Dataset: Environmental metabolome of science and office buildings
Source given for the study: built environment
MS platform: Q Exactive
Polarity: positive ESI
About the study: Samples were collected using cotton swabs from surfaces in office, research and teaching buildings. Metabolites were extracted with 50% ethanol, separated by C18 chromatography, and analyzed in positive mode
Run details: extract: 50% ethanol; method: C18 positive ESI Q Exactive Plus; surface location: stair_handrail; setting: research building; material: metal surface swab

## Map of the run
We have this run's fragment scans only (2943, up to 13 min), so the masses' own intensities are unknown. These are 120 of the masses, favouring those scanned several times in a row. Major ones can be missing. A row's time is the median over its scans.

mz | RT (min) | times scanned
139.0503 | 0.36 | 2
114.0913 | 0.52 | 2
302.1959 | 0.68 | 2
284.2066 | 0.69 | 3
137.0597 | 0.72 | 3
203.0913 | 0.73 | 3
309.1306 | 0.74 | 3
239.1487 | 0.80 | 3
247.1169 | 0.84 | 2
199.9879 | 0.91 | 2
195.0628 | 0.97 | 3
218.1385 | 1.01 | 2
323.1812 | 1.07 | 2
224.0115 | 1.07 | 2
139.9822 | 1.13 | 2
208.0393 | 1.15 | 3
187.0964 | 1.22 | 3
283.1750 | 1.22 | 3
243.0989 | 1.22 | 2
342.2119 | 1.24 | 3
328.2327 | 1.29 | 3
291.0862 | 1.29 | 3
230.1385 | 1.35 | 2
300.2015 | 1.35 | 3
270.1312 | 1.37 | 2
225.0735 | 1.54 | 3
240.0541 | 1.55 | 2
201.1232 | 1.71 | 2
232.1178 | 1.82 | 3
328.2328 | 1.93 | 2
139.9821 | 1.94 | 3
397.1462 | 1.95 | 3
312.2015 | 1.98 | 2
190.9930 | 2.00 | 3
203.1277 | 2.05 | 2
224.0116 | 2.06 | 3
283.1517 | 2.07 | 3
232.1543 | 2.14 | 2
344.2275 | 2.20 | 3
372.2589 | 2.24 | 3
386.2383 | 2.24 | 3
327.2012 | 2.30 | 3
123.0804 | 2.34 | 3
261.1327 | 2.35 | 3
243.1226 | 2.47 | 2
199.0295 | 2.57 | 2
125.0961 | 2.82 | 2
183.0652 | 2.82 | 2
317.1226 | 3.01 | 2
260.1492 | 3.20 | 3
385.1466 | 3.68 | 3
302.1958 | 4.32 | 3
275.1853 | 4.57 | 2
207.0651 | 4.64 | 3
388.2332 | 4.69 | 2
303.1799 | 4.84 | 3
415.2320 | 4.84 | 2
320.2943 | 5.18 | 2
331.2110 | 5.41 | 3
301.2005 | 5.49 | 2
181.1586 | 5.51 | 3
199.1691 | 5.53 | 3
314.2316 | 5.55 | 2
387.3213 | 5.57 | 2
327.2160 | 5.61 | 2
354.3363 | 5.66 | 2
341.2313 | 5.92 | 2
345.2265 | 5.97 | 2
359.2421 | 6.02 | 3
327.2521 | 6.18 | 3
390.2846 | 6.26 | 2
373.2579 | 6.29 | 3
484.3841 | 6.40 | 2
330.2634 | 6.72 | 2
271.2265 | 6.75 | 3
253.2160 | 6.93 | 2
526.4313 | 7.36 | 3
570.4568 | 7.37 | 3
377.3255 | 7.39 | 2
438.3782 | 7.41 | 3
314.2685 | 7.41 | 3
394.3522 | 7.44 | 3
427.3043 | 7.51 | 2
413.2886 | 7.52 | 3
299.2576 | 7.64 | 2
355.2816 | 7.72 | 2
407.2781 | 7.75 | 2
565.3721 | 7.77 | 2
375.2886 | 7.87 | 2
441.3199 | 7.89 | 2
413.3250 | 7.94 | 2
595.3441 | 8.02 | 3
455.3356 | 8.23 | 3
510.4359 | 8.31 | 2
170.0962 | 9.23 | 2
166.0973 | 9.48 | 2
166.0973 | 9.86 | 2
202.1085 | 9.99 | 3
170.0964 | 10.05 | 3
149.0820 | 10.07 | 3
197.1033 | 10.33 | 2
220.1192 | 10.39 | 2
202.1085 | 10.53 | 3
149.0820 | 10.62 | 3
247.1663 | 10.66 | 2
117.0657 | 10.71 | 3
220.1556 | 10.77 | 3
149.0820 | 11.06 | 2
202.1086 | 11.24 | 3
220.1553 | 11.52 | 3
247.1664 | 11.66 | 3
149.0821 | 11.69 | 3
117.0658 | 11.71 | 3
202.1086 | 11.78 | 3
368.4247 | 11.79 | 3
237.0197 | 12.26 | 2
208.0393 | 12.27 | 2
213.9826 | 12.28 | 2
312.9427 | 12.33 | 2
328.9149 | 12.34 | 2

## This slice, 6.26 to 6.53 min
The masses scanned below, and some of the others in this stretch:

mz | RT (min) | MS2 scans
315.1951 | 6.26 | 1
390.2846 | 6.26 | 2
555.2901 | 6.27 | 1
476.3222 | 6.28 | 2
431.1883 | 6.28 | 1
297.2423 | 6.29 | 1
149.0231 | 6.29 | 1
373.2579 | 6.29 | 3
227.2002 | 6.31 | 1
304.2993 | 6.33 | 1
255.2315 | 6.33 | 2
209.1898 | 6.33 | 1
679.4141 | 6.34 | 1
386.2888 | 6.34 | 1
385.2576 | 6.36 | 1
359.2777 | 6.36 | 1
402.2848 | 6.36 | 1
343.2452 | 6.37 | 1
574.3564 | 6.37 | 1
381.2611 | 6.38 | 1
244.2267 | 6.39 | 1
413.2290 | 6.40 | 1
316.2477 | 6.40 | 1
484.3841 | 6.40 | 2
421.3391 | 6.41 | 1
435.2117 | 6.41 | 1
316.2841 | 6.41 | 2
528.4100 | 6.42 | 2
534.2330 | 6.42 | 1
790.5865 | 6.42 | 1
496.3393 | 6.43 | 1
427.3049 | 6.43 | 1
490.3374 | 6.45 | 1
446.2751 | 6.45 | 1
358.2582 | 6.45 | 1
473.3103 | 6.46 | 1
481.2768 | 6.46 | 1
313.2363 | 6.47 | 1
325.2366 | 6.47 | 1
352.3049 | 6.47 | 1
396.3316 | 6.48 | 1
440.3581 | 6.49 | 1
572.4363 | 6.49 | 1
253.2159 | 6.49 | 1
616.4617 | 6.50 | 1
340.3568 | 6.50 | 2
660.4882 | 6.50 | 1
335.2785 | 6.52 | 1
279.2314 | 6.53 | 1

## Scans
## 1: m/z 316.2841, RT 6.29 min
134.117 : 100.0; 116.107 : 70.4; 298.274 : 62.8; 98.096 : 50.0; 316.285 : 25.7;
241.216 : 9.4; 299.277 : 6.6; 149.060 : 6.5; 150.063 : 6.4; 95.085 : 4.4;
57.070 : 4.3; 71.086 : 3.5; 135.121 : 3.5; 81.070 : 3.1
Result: Likely N,N-bis(2-hydroxypropyl)dodecanamide, CCCCCCCCCCCC(=O)N(CC(C)O)CC(C)O or a close isomer (C18H37NO3, [M+H]+). Estimated probability 0.76. Class: Fatty Acyls.
Assigned peaks: 316.285 = C18H38NO3+ (precursor); 298.274 = C18H36NO2+ loss of H2O; 241.216 = C15H29O2+ loss of C3H9NO; 134.117 = C6H16NO2+; 116.107 = C6H14NO+; 98.096 = C6H12N+; 95.085 = C7H11+; 57.070 = C4H9+

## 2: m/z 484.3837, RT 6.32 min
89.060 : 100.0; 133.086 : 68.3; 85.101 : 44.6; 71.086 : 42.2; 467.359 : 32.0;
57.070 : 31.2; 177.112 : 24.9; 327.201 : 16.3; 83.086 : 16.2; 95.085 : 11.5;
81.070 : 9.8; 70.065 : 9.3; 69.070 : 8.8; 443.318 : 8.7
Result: [M+NH4]+ of C24H50O8; a weak lead is CCCCCCCCCCOCCOCCOCCOCCOCCOCCOCCO or something close to it. Estimated probability 0.65. Class: Organooxygen compounds.
Assigned peaks: 467.359 = C24H51O8+ loss of NH3; 327.201 = C14H31O8+; 177.112 = C8H17O4+; 133.086 = C6H13O3+; 95.085 = C7H11+; 89.060 = C4H9O2+; 85.101 = C6H13+; 83.086 = C6H11+; 81.070 = C6H9+; 71.086 = C5H11+; 69.070 = C5H9+; 57.070 = C4H9+

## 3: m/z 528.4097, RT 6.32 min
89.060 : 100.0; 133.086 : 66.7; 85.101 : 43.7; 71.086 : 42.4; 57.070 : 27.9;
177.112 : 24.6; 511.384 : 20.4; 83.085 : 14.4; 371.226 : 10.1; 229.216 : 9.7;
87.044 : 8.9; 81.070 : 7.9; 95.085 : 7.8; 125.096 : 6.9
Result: [M+NH4]+ of C26H54O9; a weak lead is CCCCCCCCCCOCCOCCOCCOCCOCCOCCOCCOCCO or something close to it. Estimated probability 0.69.
Assigned peaks: 511.384 = C26H55O9+ loss of NH3; 371.226 = C16H35O9+; 229.216 = C14H29O2+; 177.112 = C8H17O4+; 133.086 = C6H13O3+; 125.096 = C8H13O+; 95.085 = C7H11+; 89.060 = C4H9O2+; 87.044 = C4H7O2+; 85.101 = C6H13+; 83.085 = C6H11+; 81.070 = C6H9+; 71.086 = C5H11+; 57.070 = C4H9+

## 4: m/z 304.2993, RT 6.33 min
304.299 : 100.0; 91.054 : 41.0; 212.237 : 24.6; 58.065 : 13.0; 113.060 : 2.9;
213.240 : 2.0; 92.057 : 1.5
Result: Benzododecinium, CCCCCCCCCCCC[N+](C)(C)Cc1ccccc1 or a close isomer (C21H38N, [M]+). Estimated probability 0.97.
Assigned peaks: 304.299 = C21H38N+ (precursor); 212.237 = C14H30N+ loss of C7H8; 91.054 = C7H7+; 58.065 = C3H8N+

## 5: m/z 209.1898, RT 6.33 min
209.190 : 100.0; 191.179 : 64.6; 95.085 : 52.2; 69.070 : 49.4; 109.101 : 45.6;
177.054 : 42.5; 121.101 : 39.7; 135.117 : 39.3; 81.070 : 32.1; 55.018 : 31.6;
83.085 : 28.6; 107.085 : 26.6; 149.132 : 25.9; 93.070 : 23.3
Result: Composition C14H25O+; not identified further. Estimated probability 1.00.
Assigned peaks: 209.190 = C14H25O+ (precursor); 191.179 = C14H23+ loss of H2O; 149.132 = C11H17+ loss of C3H8O; 135.117 = C10H15+ loss of C4H10O; 121.101 = C9H13+ loss of C5H12O; 109.101 = C8H13+; 107.085 = C8H11+; 95.085 = C7H11+; 93.070 = C7H9+; 83.085 = C6H11+; 81.070 = C6H9+; 69.070 = C5H9+; 55.018 = C3H3O+

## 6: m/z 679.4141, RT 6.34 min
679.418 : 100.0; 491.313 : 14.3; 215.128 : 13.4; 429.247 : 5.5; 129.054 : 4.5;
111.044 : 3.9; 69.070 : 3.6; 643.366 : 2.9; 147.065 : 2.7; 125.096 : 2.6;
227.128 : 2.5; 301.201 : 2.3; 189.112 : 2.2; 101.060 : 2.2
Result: Low-mass fragments fit 147.065 C6H11O4+, 129.054 C6H9O3+, 125.096 C8H13O+, 111.044 C6H7O2+, 101.060 C5H9O2+, 69.070 C5H9+. No formula scored well. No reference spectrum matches.

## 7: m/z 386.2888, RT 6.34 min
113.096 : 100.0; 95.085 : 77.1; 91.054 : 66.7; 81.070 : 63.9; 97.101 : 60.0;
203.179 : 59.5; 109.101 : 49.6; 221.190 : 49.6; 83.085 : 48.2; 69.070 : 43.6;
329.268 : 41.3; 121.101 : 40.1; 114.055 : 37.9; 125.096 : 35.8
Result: Tentative composition C21H40NO5+. Estimated probability 0.86.
Assigned peaks: 329.268 = C19H37O4+ loss of C2H3NO; 221.190 = C15H25O+; 203.179 = C15H23+; 125.096 = C8H13O+; 121.101 = C9H13+; 114.055 = C5H8NO2+; 113.096 = C7H13O+; 109.101 = C8H13+; 97.101 = C7H13+; 95.085 = C7H11+; 91.054 = C7H7+; 83.085 = C6H11+; 81.070 = C6H9+; 69.070 = C5H9+

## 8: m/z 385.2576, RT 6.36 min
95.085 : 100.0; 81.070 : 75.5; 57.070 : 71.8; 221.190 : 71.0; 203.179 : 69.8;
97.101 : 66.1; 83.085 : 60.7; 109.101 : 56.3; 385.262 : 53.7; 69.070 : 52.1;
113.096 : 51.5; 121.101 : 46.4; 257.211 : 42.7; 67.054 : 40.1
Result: Low-mass fragments fit 121.101 C9H13+, 113.096 C7H13O+, 109.101 C8H13+, 97.101 C7H13+, 95.085 C7H11+, 83.085 C6H11+, 81.070 C6H9+, 69.070 C5H9+, 67.054 C5H7+, 57.070 C4H9+. No formula scored well. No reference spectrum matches.

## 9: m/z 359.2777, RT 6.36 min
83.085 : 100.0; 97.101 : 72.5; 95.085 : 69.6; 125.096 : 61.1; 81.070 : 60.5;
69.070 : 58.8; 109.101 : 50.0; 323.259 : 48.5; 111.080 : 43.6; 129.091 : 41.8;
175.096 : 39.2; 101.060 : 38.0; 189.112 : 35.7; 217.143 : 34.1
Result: C20H39O5+; most likely C20H38O5 as [M+H]+. No structure assigned. Estimated probability 0.76.
Assigned peaks: 323.259 = C20H35O3+ loss of 2 H2O; 217.143 = C11H21O4+; 189.112 = C9H17O4+; 175.096 = C8H15O4+; 129.091 = C7H13O2+; 125.096 = C8H13O+; 111.080 = C7H11O+; 109.101 = C8H13+; 101.060 = C5H9O2+; 97.101 = C7H13+; 95.085 = C7H11+; 83.085 = C6H11+; 81.070 = C6H9+; 69.070 = C5H9+

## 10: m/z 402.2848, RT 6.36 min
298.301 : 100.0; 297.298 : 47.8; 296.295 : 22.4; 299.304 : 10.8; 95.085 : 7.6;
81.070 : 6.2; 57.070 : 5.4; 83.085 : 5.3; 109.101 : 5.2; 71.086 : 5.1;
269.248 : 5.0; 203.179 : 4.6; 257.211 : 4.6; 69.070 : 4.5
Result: Composition C21H40NO6+; not identified further. Much of the strong signal is not assigned to this ion.

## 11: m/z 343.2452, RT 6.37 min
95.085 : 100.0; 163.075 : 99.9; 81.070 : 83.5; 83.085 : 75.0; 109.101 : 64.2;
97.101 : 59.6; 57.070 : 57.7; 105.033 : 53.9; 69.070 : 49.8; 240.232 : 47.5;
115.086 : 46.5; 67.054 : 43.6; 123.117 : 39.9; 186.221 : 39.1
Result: Low-mass fragments fit 123.117 C9H15+, 115.086 C5H11N2O+, 109.101 C8H13+, 97.101 C7H13+, 95.085 C7H11+, 83.085 C6H11+, 81.070 C6H9+, 69.070 C5H9+, 67.054 C5H7+, 57.070 C4H9+. Ranked ion formulas (unconfirmed): C15H31N6O3+ 0.21. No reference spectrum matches.

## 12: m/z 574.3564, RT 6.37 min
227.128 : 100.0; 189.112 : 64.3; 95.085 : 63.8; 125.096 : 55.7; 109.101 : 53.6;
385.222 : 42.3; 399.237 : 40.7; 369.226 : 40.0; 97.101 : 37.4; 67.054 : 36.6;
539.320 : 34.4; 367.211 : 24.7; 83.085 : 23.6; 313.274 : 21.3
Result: Precursor loses H2O + NH3 to 539.320. Low-mass fragments fit 125.096 C8H13O+, 109.101 C8H13+, 97.101 C7H13+, 95.085 C7H11+, 83.085 C6H11+, 67.054 C5H7+. Ranked ion formulas (unconfirmed): C29H52NO10+ 0.26. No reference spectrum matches.

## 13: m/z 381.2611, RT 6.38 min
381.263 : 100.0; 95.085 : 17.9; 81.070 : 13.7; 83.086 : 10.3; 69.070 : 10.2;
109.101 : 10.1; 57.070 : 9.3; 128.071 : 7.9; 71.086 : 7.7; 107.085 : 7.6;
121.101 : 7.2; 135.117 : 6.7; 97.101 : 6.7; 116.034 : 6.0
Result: Comes out with scan 9, and the two masses fit one molecule, C20H38O5, as [M+H]+ there and [M+Na]+ here. Without that clue: Low-mass fragments fit 135.117 C10H15+, 128.071 C6H10NO2+, 121.101 C9H13+, 116.034 C4H6NO3+, 109.101 C8H13+, 107.085 C8H11+, 97.101 C7H13+, 95.085 C7H11+, 83.086 C6H11+, 81.070 C6H9+, 71.086 C5H11+, 69.070 C5H9+, 57.070 C4H9+. No formula scored well. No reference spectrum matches.

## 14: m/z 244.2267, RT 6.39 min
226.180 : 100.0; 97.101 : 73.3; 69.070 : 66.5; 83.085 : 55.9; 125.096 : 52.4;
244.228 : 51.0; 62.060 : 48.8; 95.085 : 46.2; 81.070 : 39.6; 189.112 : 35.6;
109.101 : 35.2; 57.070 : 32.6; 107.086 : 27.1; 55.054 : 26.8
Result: NAE 12:0, C14H29NO2, [M+H]+; N-acylethanolamine by its class-specific fragments. The spectrum gives chain length, not branching or attachment site.
Assigned peaks: 244.228 = C14H30NO2+ (precursor); 125.096 = C8H13O+; 109.101 = C8H13+; 107.086 = C8H11+; 97.101 = C7H13+; 95.085 = C7H11+; 83.085 = C6H11+; 81.070 = C6H9+; 69.070 = C5H9+; 62.060 = C2H8NO+; 57.070 = C4H9+; 55.054 = C4H7+

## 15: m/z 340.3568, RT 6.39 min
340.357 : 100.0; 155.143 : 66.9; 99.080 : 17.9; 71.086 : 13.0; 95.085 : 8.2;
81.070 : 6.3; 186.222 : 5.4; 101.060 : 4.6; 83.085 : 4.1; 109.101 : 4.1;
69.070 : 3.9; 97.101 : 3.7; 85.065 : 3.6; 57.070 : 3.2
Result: Tentative composition C22H46NO+. Estimated probability 0.82.
Assigned peaks: 340.357 = C22H46NO+ (precursor); 186.222 = C12H28N+; 155.143 = C10H19O+; 109.101 = C8H13+; 99.080 = C6H11O+; 97.101 = C7H13+; 95.085 = C7H11+; 85.065 = C5H9O+; 83.085 = C6H11+; 81.070 = C6H9+; 71.086 = C5H11+; 69.070 = C5H9+; 57.070 = C4H9+
Possible structures for C22H46NO [M]+ (probability): CCCCCCCCCC[N+](C)(C)CCCCC(=O)CCCCC (in silico) (15%); not listed (85%)

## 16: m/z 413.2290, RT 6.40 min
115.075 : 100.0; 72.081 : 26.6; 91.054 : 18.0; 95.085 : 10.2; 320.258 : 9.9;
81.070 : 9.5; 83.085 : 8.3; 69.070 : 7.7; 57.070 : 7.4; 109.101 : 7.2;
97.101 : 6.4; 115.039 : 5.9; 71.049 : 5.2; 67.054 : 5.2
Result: C18H38O8P+; most likely C18H37O8P as [M+H]+. No structure assigned. Another ion of the same compound would help confirm this. Estimated probability 0.91.
Assigned peaks: 115.075 = C6H11O2+; 115.039 = C5H7O3+; 109.101 = C8H13+; 97.101 = C7H13+; 95.085 = C7H11+; 91.054 = C7H7+; 83.085 = C6H11+; 81.070 = C6H9+; 71.049 = C4H7O+; 69.070 = C5H9+; 67.054 = C5H7+; 57.070 = C4H9+

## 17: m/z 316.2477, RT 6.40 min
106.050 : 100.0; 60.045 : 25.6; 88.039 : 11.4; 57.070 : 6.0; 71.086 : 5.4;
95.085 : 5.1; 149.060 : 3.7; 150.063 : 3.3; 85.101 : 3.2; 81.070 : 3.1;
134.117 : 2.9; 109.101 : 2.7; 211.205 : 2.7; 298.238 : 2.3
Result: C17H33NO4, [M+H]+, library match (level 2). SMILES CCCCCCCCCCCCCC(=O)NC(CO)C(=O)O Chain, branch and double-bond positions are not determined.
Assigned peaks: 298.238 = C17H32NO3+ loss of H2O; 211.205 = C14H27O+; 109.101 = C8H13+; 106.050 = C3H8NO3+; 95.085 = C7H11+; 88.039 = C3H6NO2+; 85.101 = C6H13+; 81.070 = C6H9+; 71.086 = C5H11+; 60.045 = C2H6NO+; 57.070 = C4H9+

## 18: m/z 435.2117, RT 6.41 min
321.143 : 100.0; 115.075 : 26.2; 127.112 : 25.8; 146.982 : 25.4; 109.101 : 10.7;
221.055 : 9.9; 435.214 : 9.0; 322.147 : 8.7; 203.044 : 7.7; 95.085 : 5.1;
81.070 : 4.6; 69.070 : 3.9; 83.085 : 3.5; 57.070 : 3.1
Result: Appears at about the same time as scan 16, and the two masses fit one molecule, C18H37O8P, as [M+H]+ there and [M+Na]+ here. So this ion is probably C18H37NaO8P+.
Assigned peaks: 435.214 = C18H37NaO8P+ (precursor); 321.143 = C12H27NaO6P+; 221.055 = C6H15NaO5P+; 203.044 = C6H13NaO4P+; 146.982 = C2H5NaO4P+; 127.112 = C8H15O+; 115.075 = C6H11O2+; 109.101 = C8H13+; 95.085 = C7H11+; 81.070 = C6H9+
Possible structures for C18H37O8P [M+Na]+ (probability): bis(2-butoxyethyl) 2-(4-oxobutoxy)ethyl phosphate, CCCCOCCOP(=O)(OCCOCCCC)OCCOCCCC=O (11%); CCCCOCCOP(=O)(OCCOCCCC)OCCOC(=O)CCC (in silico) (8%); CCCCOCCOP(=O)(OCCOCCCC)OCCOC(=O)C(C)C (in silico) (3%); not listed (78%)

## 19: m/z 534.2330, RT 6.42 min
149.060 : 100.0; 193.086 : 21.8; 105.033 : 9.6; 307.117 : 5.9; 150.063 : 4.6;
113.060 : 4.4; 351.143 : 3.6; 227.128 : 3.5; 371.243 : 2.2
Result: C27H36NO10+; most likely C27H32O10 as [M+NH4]+. No structure assigned. Estimated probability 0.93.
Assigned peaks: 307.117 = C16H19O6+; 193.086 = C11H13O3+; 149.060 = C9H9O2+; 113.060 = C6H9O2+; 105.033 = C7H5O+
Possible structures for C27H32O10 [M+NH4]+ (probability): O=C(CCCC(=O)OCCOCCOC(=O)c1ccccc1)OCCOCCOC(=O)c1ccccc1 (in silico) (17%); CC(CC(=O)OCCOCCOC(=O)c1ccccc1)C(=O)OCCOCCOC(=O)c1ccccc1 (in silico) (3%); not listed (80%)

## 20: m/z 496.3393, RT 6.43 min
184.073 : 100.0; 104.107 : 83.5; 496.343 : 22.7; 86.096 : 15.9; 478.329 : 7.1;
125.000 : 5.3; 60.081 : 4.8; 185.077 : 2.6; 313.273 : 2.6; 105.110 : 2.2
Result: Lipid: LPC 16:0 (C24H50NO7P, [M+H]+). Branching and the place of the chain on the backbone are not determined.
Assigned peaks: 496.343 = C24H51NO7P+ (precursor); 478.329 = C24H49NO6P+ loss of H2O; 184.073 = C5H15NO4P+; 125.000 = C2H6O4P+; 104.107 = C5H14NO+; 86.096 = C5H12N+; 60.081 = C3H10N+

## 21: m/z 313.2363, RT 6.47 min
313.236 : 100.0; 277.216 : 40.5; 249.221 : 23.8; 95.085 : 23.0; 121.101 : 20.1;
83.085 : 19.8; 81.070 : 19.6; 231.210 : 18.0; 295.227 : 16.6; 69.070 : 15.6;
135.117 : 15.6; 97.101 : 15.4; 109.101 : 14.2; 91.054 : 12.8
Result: Composition C18H33O4+; not identified further. Estimated probability 1.00.
Assigned peaks: 313.236 = C18H33O4+ (precursor); 295.227 = C18H31O3+ loss of H2O; 277.216 = C18H29O2+ loss of 2 H2O; 249.221 = C17H29O+ loss of CH2O2 + H2O; 231.210 = C17H27+; 135.117 = C10H15+; 121.101 = C9H13+; 109.101 = C8H13+; 97.101 = C7H13+; 95.085 = C7H11+; 91.054 = C7H7+; 83.085 = C6H11+; 81.070 = C6H9+; 69.070 = C5H9+

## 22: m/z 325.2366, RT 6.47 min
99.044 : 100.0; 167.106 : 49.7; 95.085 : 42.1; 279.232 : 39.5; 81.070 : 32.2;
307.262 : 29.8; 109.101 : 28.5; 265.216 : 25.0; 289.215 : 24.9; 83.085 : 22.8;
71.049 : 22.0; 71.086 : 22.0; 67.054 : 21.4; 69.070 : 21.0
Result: Composition C19H33O4+; not identified further. Estimated probability 1.00.
Assigned peaks: 289.215 = C19H29O2+ loss of 2 H2O; 279.232 = C18H31O2+ loss of CH2O2; 265.216 = C17H29O2+ loss of C2H4O2; 167.106 = C10H15O2+; 109.101 = C8H13+; 99.044 = C5H7O2+; 95.085 = C7H11+; 83.085 = C6H11+; 81.070 = C6H9+; 71.086 = C5H11+; 71.049 = C4H7O+; 69.070 = C5H9+; 67.054 = C5H7+

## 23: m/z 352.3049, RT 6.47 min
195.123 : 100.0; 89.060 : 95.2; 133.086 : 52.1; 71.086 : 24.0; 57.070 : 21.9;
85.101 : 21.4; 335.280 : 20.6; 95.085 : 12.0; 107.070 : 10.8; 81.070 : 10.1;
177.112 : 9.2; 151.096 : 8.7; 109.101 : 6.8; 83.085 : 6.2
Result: C18H42NO5+; most likely C18H38O5 as [M+NH4]+. No structure assigned. Estimated probability 0.99.
Assigned peaks: 335.280 = C18H39O5+ loss of NH3; 195.123 = C8H19O5+; 151.096 = C6H15O4+; 109.101 = C8H13+; 107.070 = C4H11O3+; 95.085 = C7H11+; 85.101 = C6H13+; 83.085 = C6H11+; 81.070 = C6H9+; 71.086 = C5H11+; 57.070 = C4H9+
Possible structures for C18H38O5 [M+NH4]+ (probability): 2-[2-[2-(2-decoxyethoxy)ethoxy]ethoxy]ethanol, CCCCCCCCCCOCCOCCOCCOCCO (44%); 2-[2-[2-[2-(8-methylnonoxy)ethoxy]ethoxy]ethoxy]ethanol, CC(C)CCCCCCCOCCOCCOCCOCCO (4%); not listed (52%)

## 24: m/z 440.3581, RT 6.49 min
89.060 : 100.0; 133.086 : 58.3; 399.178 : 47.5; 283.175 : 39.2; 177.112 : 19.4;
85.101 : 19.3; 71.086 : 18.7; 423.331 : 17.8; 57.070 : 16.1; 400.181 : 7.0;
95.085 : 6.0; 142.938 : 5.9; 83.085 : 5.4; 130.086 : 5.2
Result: C22H50NO7+; most likely C22H46O7 as [M+NH4]+. No structure assigned. Estimated probability 0.95. Class: Organooxygen compounds.
Assigned peaks: 423.331 = C22H47O7+ loss of NH3; 283.175 = C12H27O7+; 177.112 = C8H17O4+; 133.086 = C6H13O3+; 95.085 = C7H11+; 89.060 = C4H9O2+; 85.101 = C6H13+; 83.085 = C6H11+; 71.086 = C5H11+; 57.070 = C4H9+
Possible structures for C22H46O7 [M+NH4]+ (probability): CCCCCCCCCCOCCOCCOCCOCCOCCOCCO (45%); CC(C)CCCCCCCOCCOCCOCCOCCOCCOCCO (6%); not listed (49%)

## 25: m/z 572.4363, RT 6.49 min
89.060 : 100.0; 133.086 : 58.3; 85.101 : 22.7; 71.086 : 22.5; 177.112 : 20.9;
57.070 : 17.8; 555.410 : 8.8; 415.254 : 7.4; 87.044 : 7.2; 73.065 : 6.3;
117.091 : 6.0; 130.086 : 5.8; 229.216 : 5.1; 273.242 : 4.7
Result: Composition C28H62NO10+; not identified further. Estimated probability 1.00.
Assigned peaks: 555.410 = C28H59O10+ loss of NH3; 415.254 = C18H39O10+; 273.242 = C16H33O3+; 229.216 = C14H29O2+; 177.112 = C8H17O4+; 133.086 = C6H13O3+; 117.091 = C6H13O2+; 89.060 = C4H9O2+; 87.044 = C4H7O2+; 85.101 = C6H13+; 73.065 = C4H9O+; 71.086 = C5H11+; 57.070 = C4H9+

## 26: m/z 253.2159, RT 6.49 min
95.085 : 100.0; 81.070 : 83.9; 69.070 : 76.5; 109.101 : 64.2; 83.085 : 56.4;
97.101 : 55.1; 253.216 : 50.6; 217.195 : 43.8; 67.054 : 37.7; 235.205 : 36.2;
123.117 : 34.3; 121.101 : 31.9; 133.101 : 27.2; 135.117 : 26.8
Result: Composition C16H29O2+; not identified further. Estimated probability 1.00. Class: Fatty Acyls.
Assigned peaks: 253.216 = C16H29O2+ (precursor); 235.205 = C16H27O+ loss of H2O; 217.195 = C16H25+ loss of 2 H2O; 135.117 = C10H15+; 133.101 = C10H13+; 123.117 = C9H15+; 121.101 = C9H13+; 109.101 = C8H13+; 97.101 = C7H13+; 95.085 = C7H11+; 83.085 = C6H11+; 81.070 = C6H9+; 69.070 = C5H9+; 67.054 = C5H7+

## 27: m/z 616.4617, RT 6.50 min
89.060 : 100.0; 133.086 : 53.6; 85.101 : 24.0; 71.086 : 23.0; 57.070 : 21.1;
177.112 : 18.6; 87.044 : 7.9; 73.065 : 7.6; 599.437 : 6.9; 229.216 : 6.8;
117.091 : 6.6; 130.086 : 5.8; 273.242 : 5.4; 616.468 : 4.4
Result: Composition C30H66NO11+; not identified further. Estimated probability 0.99.
Assigned peaks: 616.468 = C30H66NO11+ (precursor); 599.437 = C30H63O11+ loss of NH3; 273.242 = C16H33O3+; 229.216 = C14H29O2+; 177.112 = C8H17O4+; 133.086 = C6H13O3+; 117.091 = C6H13O2+; 89.060 = C4H9O2+; 87.044 = C4H7O2+; 85.101 = C6H13+; 73.065 = C4H9O+; 71.086 = C5H11+; 57.070 = C4H9+

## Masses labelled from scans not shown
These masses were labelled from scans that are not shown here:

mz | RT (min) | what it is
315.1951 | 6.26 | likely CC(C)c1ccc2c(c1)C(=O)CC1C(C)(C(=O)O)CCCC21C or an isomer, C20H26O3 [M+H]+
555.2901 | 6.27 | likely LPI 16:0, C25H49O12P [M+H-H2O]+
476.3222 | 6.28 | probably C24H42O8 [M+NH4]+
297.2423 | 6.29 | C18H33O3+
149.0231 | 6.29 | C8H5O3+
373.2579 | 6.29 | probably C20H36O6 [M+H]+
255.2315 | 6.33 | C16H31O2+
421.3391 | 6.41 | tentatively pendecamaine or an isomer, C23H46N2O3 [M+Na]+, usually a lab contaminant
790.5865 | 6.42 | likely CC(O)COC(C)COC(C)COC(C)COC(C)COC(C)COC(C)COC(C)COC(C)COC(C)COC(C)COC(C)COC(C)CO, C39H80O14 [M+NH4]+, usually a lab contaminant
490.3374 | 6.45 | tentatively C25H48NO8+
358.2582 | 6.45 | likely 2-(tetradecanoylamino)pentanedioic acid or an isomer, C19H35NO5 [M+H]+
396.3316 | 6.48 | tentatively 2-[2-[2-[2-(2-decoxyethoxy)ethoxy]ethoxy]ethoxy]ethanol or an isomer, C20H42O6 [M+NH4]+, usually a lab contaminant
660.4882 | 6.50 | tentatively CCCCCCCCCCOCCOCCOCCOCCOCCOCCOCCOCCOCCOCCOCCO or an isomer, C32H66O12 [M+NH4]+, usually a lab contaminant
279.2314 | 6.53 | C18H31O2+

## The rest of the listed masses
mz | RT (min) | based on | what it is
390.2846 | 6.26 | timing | probably [M+NH4]+ of the molecule that gives 373.2579 (C20H36O6)
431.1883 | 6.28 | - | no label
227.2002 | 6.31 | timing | probably [M+H-NH3]+ of the molecule that gives 244.2267 (NAE 12:0)
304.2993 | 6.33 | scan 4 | Benzododecinium or an isomer, C21H38N [M]+, usually a lab contaminant
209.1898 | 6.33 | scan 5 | C14H25O+
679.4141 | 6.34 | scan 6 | no label
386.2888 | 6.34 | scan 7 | tentatively C21H40NO5+
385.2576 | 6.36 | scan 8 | no label
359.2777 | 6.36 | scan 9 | probably C20H38O5 [M+H]+
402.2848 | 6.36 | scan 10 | probably C21H40NO6+ (the spectrum may be mixed)
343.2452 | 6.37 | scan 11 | no label
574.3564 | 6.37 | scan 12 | no label
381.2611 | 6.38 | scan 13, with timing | probably [M+Na]+ of the molecule that gives 359.2777 (C20H38O5)
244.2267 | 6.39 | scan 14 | NAE 12:0, C14H29NO2 [M+H]+
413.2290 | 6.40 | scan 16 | probably C18H37O8P [M+H]+
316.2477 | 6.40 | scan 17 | putatively CCCCCCCCCCCCCC(=O)NC(CO)C(=O)O or an isomer, C17H33NO4 [M+H]+
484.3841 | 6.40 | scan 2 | tentatively CCCCCCCCCCOCCOCCOCCOCCOCCOCCOCCO or an isomer, C24H50O8 [M+NH4]+, usually a lab contaminant
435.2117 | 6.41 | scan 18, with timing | probably [M+Na]+ of the molecule that gives 413.2290 (C18H37O8P)
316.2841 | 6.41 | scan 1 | likely N,N-bis(2-hydroxypropyl)dodecanamide or an isomer, C18H37NO3 [M+H]+, usually a lab contaminant
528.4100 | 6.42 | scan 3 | tentatively CCCCCCCCCCOCCOCCOCCOCCOCCOCCOCCOCCO or an isomer, C26H54O9 [M+NH4]+, usually a lab contaminant
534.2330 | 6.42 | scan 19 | probably C27H32O10 [M+NH4]+
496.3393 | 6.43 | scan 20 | LPC 16:0, C24H50NO7P [M+H]+
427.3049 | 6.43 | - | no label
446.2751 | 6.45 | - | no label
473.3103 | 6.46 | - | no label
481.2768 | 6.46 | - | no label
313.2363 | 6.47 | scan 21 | C18H33O4+
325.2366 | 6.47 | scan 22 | C19H33O4+
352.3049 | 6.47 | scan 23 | probably C18H38O5 [M+NH4]+
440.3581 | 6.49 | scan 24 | probably C22H46O7 [M+NH4]+, in a PEG-type series, so probably a contaminant
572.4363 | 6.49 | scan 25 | C28H62NO10+, in a PEG-type series, so probably a contaminant
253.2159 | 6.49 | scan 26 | C16H29O2+
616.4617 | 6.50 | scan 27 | C30H66NO11+, in a PEG-type series, so probably a contaminant
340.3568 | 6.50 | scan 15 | tentatively C22H46NO+
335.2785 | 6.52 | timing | probably [M+H]+ of the molecule that gives 352.3049 (C18H38O5)

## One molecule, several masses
- At 6.29 min, 2 masses probably come from one molecule, C20H36O6: 373.2579 [M+H]+ and 390.2846 [M+NH4]+.
- At 6.36 min, 2 masses probably come from one molecule, C20H38O5: 359.2777 [M+H]+ and 381.2611 [M+Na]+.
- At 6.39 min, 2 masses probably come from one molecule, NAE 12:0 (C14H29NO2): 244.2267 [M+H]+ and 227.2002 [M+H-NH3]+.
- At 6.40 min, 2 masses probably come from one molecule, C18H37O8P: 413.2290 [M+H]+ and 435.2117 [M+Na]+.
- At 6.47 min, 2 masses probably come from one molecule, C18H38O5: 352.3049 [M+NH4]+ and 335.2785 [M+H]+.